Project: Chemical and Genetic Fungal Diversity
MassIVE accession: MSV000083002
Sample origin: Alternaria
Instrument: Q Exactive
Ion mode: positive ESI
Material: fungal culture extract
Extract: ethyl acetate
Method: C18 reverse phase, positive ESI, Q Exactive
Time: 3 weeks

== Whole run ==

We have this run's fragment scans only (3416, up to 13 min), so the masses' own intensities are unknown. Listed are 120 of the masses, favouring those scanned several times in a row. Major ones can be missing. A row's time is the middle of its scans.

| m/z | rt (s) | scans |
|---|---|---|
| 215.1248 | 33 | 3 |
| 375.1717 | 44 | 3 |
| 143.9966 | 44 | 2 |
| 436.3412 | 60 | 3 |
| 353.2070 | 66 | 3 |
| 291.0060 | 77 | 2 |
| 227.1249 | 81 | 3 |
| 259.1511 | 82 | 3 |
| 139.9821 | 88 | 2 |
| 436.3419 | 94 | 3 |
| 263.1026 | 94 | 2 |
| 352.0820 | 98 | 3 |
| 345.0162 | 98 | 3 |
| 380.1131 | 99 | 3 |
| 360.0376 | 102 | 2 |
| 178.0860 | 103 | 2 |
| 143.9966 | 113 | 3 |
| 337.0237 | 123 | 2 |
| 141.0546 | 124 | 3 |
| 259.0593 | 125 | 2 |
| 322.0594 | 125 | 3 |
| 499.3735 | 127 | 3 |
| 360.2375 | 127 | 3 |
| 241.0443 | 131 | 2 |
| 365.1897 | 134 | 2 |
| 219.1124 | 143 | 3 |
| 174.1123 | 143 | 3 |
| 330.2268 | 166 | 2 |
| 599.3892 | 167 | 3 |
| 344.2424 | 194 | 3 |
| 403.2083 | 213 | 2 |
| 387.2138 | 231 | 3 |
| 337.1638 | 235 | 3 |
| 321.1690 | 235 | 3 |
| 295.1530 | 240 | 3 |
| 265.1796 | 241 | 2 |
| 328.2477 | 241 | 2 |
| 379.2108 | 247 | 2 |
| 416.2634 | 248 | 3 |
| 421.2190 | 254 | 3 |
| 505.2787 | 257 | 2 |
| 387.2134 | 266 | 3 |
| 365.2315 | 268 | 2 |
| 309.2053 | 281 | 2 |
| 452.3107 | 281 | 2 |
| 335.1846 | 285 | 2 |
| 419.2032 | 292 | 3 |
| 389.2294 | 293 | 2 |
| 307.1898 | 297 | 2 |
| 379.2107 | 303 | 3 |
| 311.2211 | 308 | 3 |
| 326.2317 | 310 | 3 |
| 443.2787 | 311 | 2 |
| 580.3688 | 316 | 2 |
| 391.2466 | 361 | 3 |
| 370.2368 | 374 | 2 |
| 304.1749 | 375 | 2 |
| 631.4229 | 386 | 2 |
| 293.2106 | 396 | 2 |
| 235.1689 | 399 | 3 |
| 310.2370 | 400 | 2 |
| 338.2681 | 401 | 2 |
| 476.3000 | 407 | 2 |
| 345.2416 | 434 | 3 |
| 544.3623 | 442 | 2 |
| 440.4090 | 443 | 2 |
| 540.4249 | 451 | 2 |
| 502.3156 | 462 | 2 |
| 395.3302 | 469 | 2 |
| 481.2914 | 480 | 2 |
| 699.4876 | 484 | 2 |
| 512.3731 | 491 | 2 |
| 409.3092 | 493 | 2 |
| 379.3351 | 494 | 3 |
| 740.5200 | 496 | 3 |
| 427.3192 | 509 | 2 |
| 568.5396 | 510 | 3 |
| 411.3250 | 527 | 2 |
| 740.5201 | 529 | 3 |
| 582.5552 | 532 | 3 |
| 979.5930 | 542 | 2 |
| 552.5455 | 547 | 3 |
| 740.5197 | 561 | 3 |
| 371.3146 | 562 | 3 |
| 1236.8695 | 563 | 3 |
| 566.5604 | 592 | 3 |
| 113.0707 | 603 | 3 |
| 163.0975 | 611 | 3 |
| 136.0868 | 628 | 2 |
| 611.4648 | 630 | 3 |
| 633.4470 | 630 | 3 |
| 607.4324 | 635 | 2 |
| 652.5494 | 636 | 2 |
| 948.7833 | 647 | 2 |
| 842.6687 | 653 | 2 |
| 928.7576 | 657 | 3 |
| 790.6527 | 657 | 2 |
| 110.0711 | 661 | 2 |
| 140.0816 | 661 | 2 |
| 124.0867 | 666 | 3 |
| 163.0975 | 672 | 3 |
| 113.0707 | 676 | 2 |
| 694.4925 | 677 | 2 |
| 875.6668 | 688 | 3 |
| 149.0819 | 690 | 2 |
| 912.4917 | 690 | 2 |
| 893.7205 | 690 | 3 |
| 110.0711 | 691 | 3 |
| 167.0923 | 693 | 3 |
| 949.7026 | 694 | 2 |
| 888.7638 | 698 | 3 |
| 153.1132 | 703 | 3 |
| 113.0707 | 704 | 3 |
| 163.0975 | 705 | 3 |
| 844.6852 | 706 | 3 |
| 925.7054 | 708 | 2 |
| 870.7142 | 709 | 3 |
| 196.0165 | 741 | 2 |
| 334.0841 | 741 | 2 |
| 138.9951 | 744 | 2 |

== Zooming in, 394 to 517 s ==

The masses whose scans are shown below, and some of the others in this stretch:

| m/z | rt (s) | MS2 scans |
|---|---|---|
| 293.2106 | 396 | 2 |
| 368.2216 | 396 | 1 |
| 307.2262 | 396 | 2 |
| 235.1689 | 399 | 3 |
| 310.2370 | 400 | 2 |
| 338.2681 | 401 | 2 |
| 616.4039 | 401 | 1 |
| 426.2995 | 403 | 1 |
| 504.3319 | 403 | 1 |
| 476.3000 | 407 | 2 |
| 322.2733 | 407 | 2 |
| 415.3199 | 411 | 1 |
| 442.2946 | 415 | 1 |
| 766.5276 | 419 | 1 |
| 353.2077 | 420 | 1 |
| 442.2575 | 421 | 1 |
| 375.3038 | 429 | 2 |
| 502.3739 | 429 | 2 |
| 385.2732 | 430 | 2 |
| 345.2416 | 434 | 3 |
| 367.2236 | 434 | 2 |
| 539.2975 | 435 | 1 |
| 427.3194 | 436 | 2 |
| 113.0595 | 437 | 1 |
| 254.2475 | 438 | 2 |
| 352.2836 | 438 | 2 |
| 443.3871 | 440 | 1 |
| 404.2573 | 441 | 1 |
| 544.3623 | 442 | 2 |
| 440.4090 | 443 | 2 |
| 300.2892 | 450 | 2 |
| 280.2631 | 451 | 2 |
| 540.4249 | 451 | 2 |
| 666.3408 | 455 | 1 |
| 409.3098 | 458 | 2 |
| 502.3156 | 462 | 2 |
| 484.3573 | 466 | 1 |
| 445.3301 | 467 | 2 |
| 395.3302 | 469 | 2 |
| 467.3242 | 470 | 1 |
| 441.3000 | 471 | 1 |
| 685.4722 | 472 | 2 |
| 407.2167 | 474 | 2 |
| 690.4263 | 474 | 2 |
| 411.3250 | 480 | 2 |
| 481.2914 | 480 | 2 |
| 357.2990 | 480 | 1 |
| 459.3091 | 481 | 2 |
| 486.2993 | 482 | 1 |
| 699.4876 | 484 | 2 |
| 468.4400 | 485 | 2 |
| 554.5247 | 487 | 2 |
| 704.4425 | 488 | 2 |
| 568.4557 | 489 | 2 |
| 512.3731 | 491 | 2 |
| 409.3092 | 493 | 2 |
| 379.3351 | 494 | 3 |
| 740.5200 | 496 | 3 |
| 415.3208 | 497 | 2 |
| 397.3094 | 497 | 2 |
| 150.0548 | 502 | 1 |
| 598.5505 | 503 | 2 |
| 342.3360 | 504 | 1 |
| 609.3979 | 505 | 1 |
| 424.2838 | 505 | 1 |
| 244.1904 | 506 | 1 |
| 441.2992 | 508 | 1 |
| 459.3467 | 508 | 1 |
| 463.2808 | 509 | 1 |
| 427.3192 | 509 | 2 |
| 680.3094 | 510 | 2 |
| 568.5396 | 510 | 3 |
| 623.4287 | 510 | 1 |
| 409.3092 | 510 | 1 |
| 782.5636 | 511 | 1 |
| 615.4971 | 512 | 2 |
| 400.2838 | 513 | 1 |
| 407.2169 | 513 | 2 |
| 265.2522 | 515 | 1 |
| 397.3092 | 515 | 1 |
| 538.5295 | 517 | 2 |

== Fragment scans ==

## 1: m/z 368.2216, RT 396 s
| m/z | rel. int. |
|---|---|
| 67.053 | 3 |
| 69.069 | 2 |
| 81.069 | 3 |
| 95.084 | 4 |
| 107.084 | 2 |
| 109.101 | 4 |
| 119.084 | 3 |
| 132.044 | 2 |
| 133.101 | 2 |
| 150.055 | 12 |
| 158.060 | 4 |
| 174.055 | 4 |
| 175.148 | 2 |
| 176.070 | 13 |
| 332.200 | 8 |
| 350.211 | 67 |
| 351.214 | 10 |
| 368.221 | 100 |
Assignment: Composition C23H30NO3+; not identified further.

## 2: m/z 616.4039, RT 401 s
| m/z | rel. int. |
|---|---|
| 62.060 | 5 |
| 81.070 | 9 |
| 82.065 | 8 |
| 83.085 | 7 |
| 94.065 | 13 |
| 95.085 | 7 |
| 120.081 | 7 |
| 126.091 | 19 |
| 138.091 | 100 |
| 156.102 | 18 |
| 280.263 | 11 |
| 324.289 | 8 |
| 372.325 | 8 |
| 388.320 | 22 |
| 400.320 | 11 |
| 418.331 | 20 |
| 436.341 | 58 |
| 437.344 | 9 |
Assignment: Composition C32H58NO10+; not identified further.

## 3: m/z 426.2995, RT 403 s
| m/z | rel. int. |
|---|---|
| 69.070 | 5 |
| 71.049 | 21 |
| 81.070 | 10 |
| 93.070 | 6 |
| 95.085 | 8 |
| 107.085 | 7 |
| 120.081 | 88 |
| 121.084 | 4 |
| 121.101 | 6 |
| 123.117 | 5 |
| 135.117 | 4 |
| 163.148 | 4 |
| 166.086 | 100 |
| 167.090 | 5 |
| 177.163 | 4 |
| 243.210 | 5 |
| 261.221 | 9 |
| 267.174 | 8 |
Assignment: FA 18:3 amide of phenylalanine, C27H39NO3, [M+H]+ (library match). The chain is known only by its carbons and double bonds. (N-acyl amide)

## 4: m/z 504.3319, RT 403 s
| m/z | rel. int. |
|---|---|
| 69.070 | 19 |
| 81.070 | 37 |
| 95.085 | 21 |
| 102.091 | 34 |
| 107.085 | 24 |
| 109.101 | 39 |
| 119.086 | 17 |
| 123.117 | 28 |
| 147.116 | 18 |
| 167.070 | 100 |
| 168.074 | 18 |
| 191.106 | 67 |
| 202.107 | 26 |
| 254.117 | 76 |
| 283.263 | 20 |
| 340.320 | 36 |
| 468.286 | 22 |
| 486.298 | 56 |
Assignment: Composition C29H46NO6+; not identified further.

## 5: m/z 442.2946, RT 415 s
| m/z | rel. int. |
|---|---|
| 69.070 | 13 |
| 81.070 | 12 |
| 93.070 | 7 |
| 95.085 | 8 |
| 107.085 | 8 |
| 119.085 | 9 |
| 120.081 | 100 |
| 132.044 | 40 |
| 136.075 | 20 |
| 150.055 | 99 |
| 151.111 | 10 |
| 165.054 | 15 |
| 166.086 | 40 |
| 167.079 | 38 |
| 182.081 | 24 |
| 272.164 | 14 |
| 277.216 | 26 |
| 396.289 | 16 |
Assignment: C27H40NO4+; most likely C27H39NO4 as [M+H]+. No structure assigned. Class: Carboxylic acids and derivatives.

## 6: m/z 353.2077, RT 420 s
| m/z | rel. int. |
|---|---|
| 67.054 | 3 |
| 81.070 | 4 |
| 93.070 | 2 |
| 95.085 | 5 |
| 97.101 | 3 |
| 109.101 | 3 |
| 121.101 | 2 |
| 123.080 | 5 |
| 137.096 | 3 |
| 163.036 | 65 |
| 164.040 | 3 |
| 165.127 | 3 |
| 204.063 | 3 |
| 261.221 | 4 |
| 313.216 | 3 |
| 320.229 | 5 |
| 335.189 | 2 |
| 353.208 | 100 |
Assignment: Ion formula probably C21H30NaO3+.
Possible structures for C21H30O3 [M+Na]+ (probability):
- 7-dodecoxychromen-2-one, CCCCCCCCCCCCOc1ccc2ccc(=O)oc2c1, p=32%
- not listed, p=68%

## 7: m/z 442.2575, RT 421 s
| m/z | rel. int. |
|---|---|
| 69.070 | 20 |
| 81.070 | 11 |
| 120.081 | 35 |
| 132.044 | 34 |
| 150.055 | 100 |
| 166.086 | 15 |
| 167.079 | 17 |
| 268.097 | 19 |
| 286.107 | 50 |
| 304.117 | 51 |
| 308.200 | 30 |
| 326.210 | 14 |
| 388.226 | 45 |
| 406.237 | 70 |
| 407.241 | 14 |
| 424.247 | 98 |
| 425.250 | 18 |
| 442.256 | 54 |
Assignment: Composition C26H36NO5+; not identified further.

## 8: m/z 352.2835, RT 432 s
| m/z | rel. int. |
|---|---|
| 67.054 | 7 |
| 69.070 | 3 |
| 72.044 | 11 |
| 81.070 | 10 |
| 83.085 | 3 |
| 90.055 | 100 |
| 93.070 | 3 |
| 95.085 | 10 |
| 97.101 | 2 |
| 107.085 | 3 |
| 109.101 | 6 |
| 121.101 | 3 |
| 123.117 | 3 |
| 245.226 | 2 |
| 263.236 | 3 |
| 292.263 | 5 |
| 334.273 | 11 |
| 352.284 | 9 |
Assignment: FA 18:2 amide of alanine, C21H37NO3, [M+H]+ (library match). The chain is known only by its carbons and double bonds. Belongs to N-acyl amide.

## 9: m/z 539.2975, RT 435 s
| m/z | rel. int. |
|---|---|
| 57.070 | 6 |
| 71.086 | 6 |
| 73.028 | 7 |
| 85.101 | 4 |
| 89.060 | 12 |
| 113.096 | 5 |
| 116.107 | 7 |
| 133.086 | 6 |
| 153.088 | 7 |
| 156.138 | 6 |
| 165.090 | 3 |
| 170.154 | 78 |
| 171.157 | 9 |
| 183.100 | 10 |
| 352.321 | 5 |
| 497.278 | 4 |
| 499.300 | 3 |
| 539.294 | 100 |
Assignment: Low-mass fragments fit 170.154 C10H20NO+, 156.138 C9H18NO+, 116.107 C6H14NO+, 89.060 C4H9O2+, 73.028 C3H5O2+. Possible markers: 89.060 (polyethylene glycol unit). No confident formula. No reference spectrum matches.

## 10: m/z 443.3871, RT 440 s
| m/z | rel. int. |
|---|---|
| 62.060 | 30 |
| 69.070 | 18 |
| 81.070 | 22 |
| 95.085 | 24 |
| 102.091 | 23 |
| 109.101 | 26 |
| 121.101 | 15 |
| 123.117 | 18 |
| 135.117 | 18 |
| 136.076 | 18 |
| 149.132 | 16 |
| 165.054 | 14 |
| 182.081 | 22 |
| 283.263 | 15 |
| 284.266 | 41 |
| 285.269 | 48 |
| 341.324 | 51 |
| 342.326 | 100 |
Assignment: Composition C30H51O2+; not identified further.
Possible structures for C30H50O2 [M+H]+ (probability):
- Betulin, C=C(C)C1CCC2(CO)CCC3(C)C(CCC4C5(C)CCC(O)C(C)(C)C5CCC43C)C12, p=6%
- Dipterocarpol, CC(C)=CCCC(C)(O)C1CCC2(C)C1CCC1C3(C)CCC(=O)C(C)(C)C3CCC12C, p=5%
- Cycloart-25-ene-3|A,24-diol, C=C(C)C(O)CCC(C)C1CCC2(C)C3CCC4C(C)(C)C(O)CCC45CC35CCC12C, p=4%
- not listed, p=85%

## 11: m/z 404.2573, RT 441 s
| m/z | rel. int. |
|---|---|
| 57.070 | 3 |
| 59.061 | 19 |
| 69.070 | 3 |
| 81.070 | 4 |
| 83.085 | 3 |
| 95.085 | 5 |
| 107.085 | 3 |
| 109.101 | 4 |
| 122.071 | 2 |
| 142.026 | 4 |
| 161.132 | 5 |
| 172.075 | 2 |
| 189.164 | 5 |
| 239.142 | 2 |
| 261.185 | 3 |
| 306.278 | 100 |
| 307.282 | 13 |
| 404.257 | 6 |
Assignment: Tentatively the lipid FA 18:2 amide of ethanolamine phosphate (C20H38NO5P, [M+H]+).

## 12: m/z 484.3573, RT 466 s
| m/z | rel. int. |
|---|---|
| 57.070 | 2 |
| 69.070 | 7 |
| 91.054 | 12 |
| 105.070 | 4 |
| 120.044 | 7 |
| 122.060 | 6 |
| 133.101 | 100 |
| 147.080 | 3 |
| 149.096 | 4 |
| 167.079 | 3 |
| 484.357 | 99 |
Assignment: Low-mass fragments fit 133.101 C10H13+, 122.060 C7H8NO+, 91.054 C7H7+, 69.070 C5H9+. Candidate ion formulas, none certain: C34H46NO+ 0.52. If right, neutral C34H45NO, [M+H]+. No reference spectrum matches.

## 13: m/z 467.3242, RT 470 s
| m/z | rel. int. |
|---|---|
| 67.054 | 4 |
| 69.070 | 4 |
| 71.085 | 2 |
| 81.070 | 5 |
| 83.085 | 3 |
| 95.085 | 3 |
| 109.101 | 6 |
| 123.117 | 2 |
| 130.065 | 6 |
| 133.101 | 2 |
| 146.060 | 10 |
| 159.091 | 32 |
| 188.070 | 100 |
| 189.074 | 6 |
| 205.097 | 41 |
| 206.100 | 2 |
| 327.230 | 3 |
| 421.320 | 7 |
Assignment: C29H43N2O3+; most likely C29H42N2O3 as [M+H]+. No structure assigned. Class: Carboxylic acids and derivatives.

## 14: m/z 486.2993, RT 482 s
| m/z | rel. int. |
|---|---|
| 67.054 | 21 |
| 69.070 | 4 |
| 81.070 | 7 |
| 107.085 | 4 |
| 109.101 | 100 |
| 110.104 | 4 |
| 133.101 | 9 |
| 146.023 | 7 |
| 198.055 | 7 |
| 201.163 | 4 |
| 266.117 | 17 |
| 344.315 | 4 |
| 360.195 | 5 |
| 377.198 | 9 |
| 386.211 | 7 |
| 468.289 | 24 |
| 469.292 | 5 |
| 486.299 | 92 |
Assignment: Precursor loses H2O to 468.289. Ion formula probably C32H40NO3+.

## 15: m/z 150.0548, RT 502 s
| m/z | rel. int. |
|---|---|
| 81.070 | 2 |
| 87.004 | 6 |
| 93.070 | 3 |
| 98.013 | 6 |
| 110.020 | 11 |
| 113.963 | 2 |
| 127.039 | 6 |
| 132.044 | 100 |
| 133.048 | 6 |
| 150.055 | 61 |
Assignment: C8H8NO2+; most likely C8H7NO2 as [M+H]+. No structure assigned.

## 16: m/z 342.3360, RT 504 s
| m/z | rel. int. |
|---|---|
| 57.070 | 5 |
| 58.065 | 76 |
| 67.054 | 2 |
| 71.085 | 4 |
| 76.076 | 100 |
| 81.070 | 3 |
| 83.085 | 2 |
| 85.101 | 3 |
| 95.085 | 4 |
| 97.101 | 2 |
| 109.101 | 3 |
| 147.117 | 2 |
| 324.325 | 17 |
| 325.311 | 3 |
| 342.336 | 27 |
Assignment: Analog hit: Lauric isopropanolamide | CCCCCCCCCCCC(=O)NCC(C)O | [M+H]+ | delta +84.0939 | +C6H12. 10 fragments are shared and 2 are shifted. That gives C21H43NO2 ([M+H]+). Likely change: C6H12 more (longer chain).

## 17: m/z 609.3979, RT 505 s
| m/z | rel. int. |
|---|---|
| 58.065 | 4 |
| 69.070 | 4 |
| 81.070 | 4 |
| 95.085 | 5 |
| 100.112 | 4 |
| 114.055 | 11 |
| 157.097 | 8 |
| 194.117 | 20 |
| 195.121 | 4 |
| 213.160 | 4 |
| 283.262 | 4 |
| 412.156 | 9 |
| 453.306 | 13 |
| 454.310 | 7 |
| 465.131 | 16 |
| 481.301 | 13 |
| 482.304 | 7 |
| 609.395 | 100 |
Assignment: C30H53N6O7+; most likely C30H52N6O7 as [M+H]+. No structure assigned. Class: Peptidomimetics.

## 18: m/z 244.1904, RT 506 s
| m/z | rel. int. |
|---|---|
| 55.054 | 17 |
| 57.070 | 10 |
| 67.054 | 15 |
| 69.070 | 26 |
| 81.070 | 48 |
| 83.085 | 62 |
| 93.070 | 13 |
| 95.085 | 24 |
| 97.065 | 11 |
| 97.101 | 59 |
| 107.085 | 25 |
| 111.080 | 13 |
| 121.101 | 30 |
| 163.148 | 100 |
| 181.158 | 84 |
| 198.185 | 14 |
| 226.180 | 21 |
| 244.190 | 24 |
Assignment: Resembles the [M+H]+ spectrum of Brassylic acid (O=C(O)CCCCCCCCCCCC(=O)O, m/z 245.1747); the precursor differs by +HN -O. (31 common, 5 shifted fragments) Formula C13H25NO3, [M+H]+. Suggests O replaced by NH (such as acid to amide). The link is tentative.

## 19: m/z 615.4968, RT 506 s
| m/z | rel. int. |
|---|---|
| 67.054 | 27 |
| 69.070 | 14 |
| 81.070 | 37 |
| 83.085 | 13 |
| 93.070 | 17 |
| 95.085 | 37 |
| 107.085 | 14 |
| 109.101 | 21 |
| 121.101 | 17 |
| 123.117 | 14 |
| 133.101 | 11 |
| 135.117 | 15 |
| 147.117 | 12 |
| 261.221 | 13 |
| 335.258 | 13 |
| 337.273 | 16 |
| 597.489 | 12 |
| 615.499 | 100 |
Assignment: Composition C39H67O5+; not identified further. Class: Glycerolipids.

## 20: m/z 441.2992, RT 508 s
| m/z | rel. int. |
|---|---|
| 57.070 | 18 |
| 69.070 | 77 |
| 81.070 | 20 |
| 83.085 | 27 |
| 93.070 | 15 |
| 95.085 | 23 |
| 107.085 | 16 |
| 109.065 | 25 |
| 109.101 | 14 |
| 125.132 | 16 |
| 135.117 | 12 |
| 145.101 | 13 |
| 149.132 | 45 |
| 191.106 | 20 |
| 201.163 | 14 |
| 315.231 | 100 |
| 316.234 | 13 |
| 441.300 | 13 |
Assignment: Ion formula probably C28H41O4+.

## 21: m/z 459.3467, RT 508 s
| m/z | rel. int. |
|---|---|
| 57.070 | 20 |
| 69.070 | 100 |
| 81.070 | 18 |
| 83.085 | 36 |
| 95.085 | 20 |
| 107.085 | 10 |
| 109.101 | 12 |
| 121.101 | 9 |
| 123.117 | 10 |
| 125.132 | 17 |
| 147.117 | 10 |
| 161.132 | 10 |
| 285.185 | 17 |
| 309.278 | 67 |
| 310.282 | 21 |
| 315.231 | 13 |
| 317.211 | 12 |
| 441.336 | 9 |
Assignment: Composition C29H47O4+; not identified further.

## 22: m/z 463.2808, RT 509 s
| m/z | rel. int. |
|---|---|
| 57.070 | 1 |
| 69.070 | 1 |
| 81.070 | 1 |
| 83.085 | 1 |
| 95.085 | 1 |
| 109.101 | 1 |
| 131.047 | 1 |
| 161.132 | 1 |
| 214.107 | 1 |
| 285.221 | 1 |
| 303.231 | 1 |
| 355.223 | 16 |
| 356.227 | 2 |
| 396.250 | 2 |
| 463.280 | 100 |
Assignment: C28H40NaO4+; most likely C28H40O4 as [M+Na]+. No structure assigned. Class: Prenol lipids.
Possible structures for C28H40O4 [M+Na]+ (probability):
- Jiangxienone, CC(C)C(C)C=CC(C)C1CCC2C(=CC(=O)OC3(C)CCC=CC3=O)C(=O)CCC21C, p=31%
- CCCCCC=CCC1OC1C=CC(CC=CCCCC(=O)OC)OCc1ccccc1, p=6%
- C=CC1(C)CC(O)C2(C)C(C)CCC3(CCC(=O)C32)C(C)C1OCOCc1ccccc1, p=4%
- not listed, p=59%

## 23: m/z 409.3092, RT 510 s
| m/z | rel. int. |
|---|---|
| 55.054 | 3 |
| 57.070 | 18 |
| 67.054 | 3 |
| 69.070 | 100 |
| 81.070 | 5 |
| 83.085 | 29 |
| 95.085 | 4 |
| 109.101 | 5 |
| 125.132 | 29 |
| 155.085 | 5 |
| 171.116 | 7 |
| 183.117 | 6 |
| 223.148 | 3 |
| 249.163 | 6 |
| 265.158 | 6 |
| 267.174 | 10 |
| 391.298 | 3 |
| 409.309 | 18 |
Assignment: Composition C28H41O2+; not identified further.
Possible structures for C28H40O2 [M+H]+ (probability):
- Tricholimbrin C, Cc1c2c(cc3c1CCC1(C)C3C(=O)CC1C(C)C=CC(C)C(C)C)CCC(O)C2, p=8%
- Citreoanthrasteroide A, Cc1c2c(cc3c1C(=O)CC1(C)C3CCC1C(C)C=CC(C)C(C)C)CCC(O)C2, p=3%
- not listed, p=89%

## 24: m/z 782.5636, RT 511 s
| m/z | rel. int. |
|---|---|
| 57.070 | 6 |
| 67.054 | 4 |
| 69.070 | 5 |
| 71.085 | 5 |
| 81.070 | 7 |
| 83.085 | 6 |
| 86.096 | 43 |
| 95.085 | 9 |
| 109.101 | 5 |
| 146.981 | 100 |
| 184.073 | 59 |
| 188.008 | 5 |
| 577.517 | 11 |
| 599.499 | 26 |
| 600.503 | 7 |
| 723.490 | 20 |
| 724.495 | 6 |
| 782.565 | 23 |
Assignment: [M+Na]+ of PC 34:1, C42H82NO8P.

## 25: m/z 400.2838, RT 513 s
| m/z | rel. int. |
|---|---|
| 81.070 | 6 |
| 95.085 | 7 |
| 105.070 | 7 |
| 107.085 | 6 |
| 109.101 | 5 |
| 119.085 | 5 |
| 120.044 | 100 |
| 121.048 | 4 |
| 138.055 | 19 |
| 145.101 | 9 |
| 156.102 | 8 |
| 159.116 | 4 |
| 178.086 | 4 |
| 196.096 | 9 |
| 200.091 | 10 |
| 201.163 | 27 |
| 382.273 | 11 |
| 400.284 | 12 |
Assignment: C25H38NO3+; most likely C25H37NO3 as [M+H]+. No structure assigned. Class: Benzene and substituted derivatives.

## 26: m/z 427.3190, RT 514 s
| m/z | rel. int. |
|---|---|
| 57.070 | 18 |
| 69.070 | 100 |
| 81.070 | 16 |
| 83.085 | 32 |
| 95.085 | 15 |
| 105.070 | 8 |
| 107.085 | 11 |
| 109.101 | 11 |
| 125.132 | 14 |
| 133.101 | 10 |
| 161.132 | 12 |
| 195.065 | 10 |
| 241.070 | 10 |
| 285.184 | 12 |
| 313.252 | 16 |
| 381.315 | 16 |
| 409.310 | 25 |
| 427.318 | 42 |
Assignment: Composition C28H43O3+; not identified further. Class: Steroids and steroid derivatives.

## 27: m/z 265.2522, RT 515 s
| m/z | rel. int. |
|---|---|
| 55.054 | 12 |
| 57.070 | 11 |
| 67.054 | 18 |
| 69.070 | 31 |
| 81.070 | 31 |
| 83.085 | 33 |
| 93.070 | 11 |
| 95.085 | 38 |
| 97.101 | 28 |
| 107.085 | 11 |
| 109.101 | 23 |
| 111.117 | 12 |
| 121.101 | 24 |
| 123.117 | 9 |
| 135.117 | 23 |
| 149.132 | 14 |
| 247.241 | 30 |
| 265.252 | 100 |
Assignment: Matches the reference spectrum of FA 18:1: C18H34O2, ion [M+H-H2O]+. Class: fatty acid.

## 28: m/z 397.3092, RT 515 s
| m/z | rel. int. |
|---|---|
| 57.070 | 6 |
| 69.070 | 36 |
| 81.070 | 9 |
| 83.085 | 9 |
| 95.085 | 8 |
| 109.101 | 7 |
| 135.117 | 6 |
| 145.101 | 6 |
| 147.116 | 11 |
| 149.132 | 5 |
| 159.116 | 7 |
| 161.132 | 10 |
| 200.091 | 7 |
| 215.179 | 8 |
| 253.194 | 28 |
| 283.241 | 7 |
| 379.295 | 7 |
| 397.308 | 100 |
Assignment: Level 4: C27H41O2+.

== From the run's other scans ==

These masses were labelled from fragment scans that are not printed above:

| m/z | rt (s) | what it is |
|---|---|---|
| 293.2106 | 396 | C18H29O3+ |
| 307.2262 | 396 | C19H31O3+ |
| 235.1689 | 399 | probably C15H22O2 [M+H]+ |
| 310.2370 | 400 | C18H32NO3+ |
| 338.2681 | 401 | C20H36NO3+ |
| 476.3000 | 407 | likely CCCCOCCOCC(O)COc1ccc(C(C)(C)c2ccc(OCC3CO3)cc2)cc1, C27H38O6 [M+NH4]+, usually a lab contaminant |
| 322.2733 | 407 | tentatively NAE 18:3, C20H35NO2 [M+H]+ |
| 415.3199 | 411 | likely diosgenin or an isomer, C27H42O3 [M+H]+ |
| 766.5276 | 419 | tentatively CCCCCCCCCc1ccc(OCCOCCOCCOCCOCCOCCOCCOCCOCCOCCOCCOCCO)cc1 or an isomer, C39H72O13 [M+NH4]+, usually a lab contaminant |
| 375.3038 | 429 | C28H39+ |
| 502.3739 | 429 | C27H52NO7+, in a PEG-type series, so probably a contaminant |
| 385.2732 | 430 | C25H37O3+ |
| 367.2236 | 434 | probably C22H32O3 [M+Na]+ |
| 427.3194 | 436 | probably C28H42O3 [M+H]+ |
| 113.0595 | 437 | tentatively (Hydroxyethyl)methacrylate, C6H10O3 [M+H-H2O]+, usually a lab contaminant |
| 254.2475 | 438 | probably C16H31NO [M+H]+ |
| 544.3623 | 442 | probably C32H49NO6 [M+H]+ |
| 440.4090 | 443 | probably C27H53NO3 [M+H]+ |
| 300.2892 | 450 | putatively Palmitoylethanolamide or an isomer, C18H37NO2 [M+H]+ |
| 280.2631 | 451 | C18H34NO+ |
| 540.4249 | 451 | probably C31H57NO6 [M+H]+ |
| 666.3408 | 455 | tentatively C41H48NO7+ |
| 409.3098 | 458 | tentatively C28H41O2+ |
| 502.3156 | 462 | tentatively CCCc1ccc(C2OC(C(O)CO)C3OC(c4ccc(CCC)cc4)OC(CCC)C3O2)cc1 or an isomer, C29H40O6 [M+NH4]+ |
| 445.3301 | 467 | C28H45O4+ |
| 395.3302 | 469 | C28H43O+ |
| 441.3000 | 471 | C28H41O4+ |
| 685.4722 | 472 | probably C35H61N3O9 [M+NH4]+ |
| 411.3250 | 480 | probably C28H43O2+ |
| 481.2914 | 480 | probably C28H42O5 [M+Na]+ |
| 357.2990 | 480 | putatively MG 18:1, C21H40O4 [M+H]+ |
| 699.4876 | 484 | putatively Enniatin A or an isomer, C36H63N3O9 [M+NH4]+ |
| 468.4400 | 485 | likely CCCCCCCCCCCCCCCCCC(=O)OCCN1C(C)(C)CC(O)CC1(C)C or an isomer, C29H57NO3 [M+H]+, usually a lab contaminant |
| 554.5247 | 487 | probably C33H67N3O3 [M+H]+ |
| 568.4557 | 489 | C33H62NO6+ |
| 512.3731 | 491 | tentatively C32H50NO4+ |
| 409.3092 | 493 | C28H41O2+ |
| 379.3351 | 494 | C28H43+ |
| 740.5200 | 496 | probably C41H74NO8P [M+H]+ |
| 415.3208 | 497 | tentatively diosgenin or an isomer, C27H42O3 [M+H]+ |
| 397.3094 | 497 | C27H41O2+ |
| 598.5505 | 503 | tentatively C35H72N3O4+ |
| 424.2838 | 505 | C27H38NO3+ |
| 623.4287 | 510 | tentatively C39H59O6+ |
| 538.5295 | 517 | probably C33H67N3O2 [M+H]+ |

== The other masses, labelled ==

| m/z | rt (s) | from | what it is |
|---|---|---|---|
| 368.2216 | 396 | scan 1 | C23H30NO3+ |
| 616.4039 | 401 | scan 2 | C32H58NO10+ |
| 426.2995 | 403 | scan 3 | putatively FA 18:3 amide of phenylalanine, C27H39NO3 [M+H]+ |
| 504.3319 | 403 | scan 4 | C29H46NO6+ |
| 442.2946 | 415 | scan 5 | probably C27H39NO4 [M+H]+ |
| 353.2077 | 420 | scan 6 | tentatively C21H30NaO3+ |
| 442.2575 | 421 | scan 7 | C26H36NO5+ |
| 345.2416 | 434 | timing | probably [M+H]+ of the molecule that gives 367.2236 (C22H32O3) |
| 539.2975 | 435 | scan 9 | unassigned |
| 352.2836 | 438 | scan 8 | putatively FA 18:2 amide of alanine, C21H37NO3 [M+H]+ |
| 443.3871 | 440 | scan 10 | C30H51O2+ |
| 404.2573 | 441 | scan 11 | tentatively FA 18:2 amide of ethanolamine phosphate, C20H38NO5P [M+H]+ |
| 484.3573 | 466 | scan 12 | unassigned |
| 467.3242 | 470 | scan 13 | probably C29H42N2O3 [M+H]+ |
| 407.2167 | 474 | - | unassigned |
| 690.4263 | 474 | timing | probably [M+Na]+ of the molecule that gives 685.4722 (C35H61N3O9) |
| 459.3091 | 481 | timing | probably [M+H]+ of the molecule that gives 481.2914 (C28H42O5) |
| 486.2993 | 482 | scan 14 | tentatively C32H40NO3+ |
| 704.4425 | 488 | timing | probably [M+Na]+ of the molecule that gives 699.4876 (putatively Enniatin A or an isomer) |
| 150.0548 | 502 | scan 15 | probably C8H7NO2 [M+H]+ |
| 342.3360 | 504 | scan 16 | probably C21H43NO2 [M+H]+ |
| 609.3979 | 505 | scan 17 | probably C30H52N6O7 [M+H]+ |
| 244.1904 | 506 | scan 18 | probably C13H25NO3 [M+H]+ |
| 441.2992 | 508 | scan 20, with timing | probably [M+H]+ of the molecule that gives 463.2808 (C28H40O4) |
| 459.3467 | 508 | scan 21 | C29H47O4+ |
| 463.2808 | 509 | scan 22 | probably C28H40O4 [M+Na]+ |
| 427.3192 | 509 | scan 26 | C28H43O3+ |
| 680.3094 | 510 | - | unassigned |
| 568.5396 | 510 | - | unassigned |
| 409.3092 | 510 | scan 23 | C28H41O2+ |
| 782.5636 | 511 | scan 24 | PC 34:1, C42H82NO8P [M+Na]+ |
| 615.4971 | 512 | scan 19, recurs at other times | C39H67O5+ (perhaps background, or a peak's tail) |
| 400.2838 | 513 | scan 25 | probably C25H37NO3 [M+H]+ |
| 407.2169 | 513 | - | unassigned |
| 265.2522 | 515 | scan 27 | putatively FA 18:1, C18H34O2 [M+H-H2O]+ |
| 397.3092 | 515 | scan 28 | C27H41O2+ |

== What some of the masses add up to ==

- At 434 s, 2 masses probably come from one molecule, C22H32O3: 367.2236 [M+Na]+ and 345.2416 [M+H]+.
- At 472 s, 2 masses probably come from one molecule, C35H61N3O9: 685.4722 [M+NH4]+ and 690.4263 [M+Na]+.
- At 480 s, 2 masses probably come from one molecule, C28H42O5: 481.2914 [M+Na]+ and 459.3091 [M+H]+.
- At 484 s, 2 masses probably come from one molecule, putatively Enniatin A or an isomer (C36H63N3O9): 699.4876 [M+NH4]+ and 704.4425 [M+Na]+.
- At 509 s, 2 masses probably come from one molecule, C28H40O4: 463.2808 [M+Na]+ and 441.2992 [M+H]+.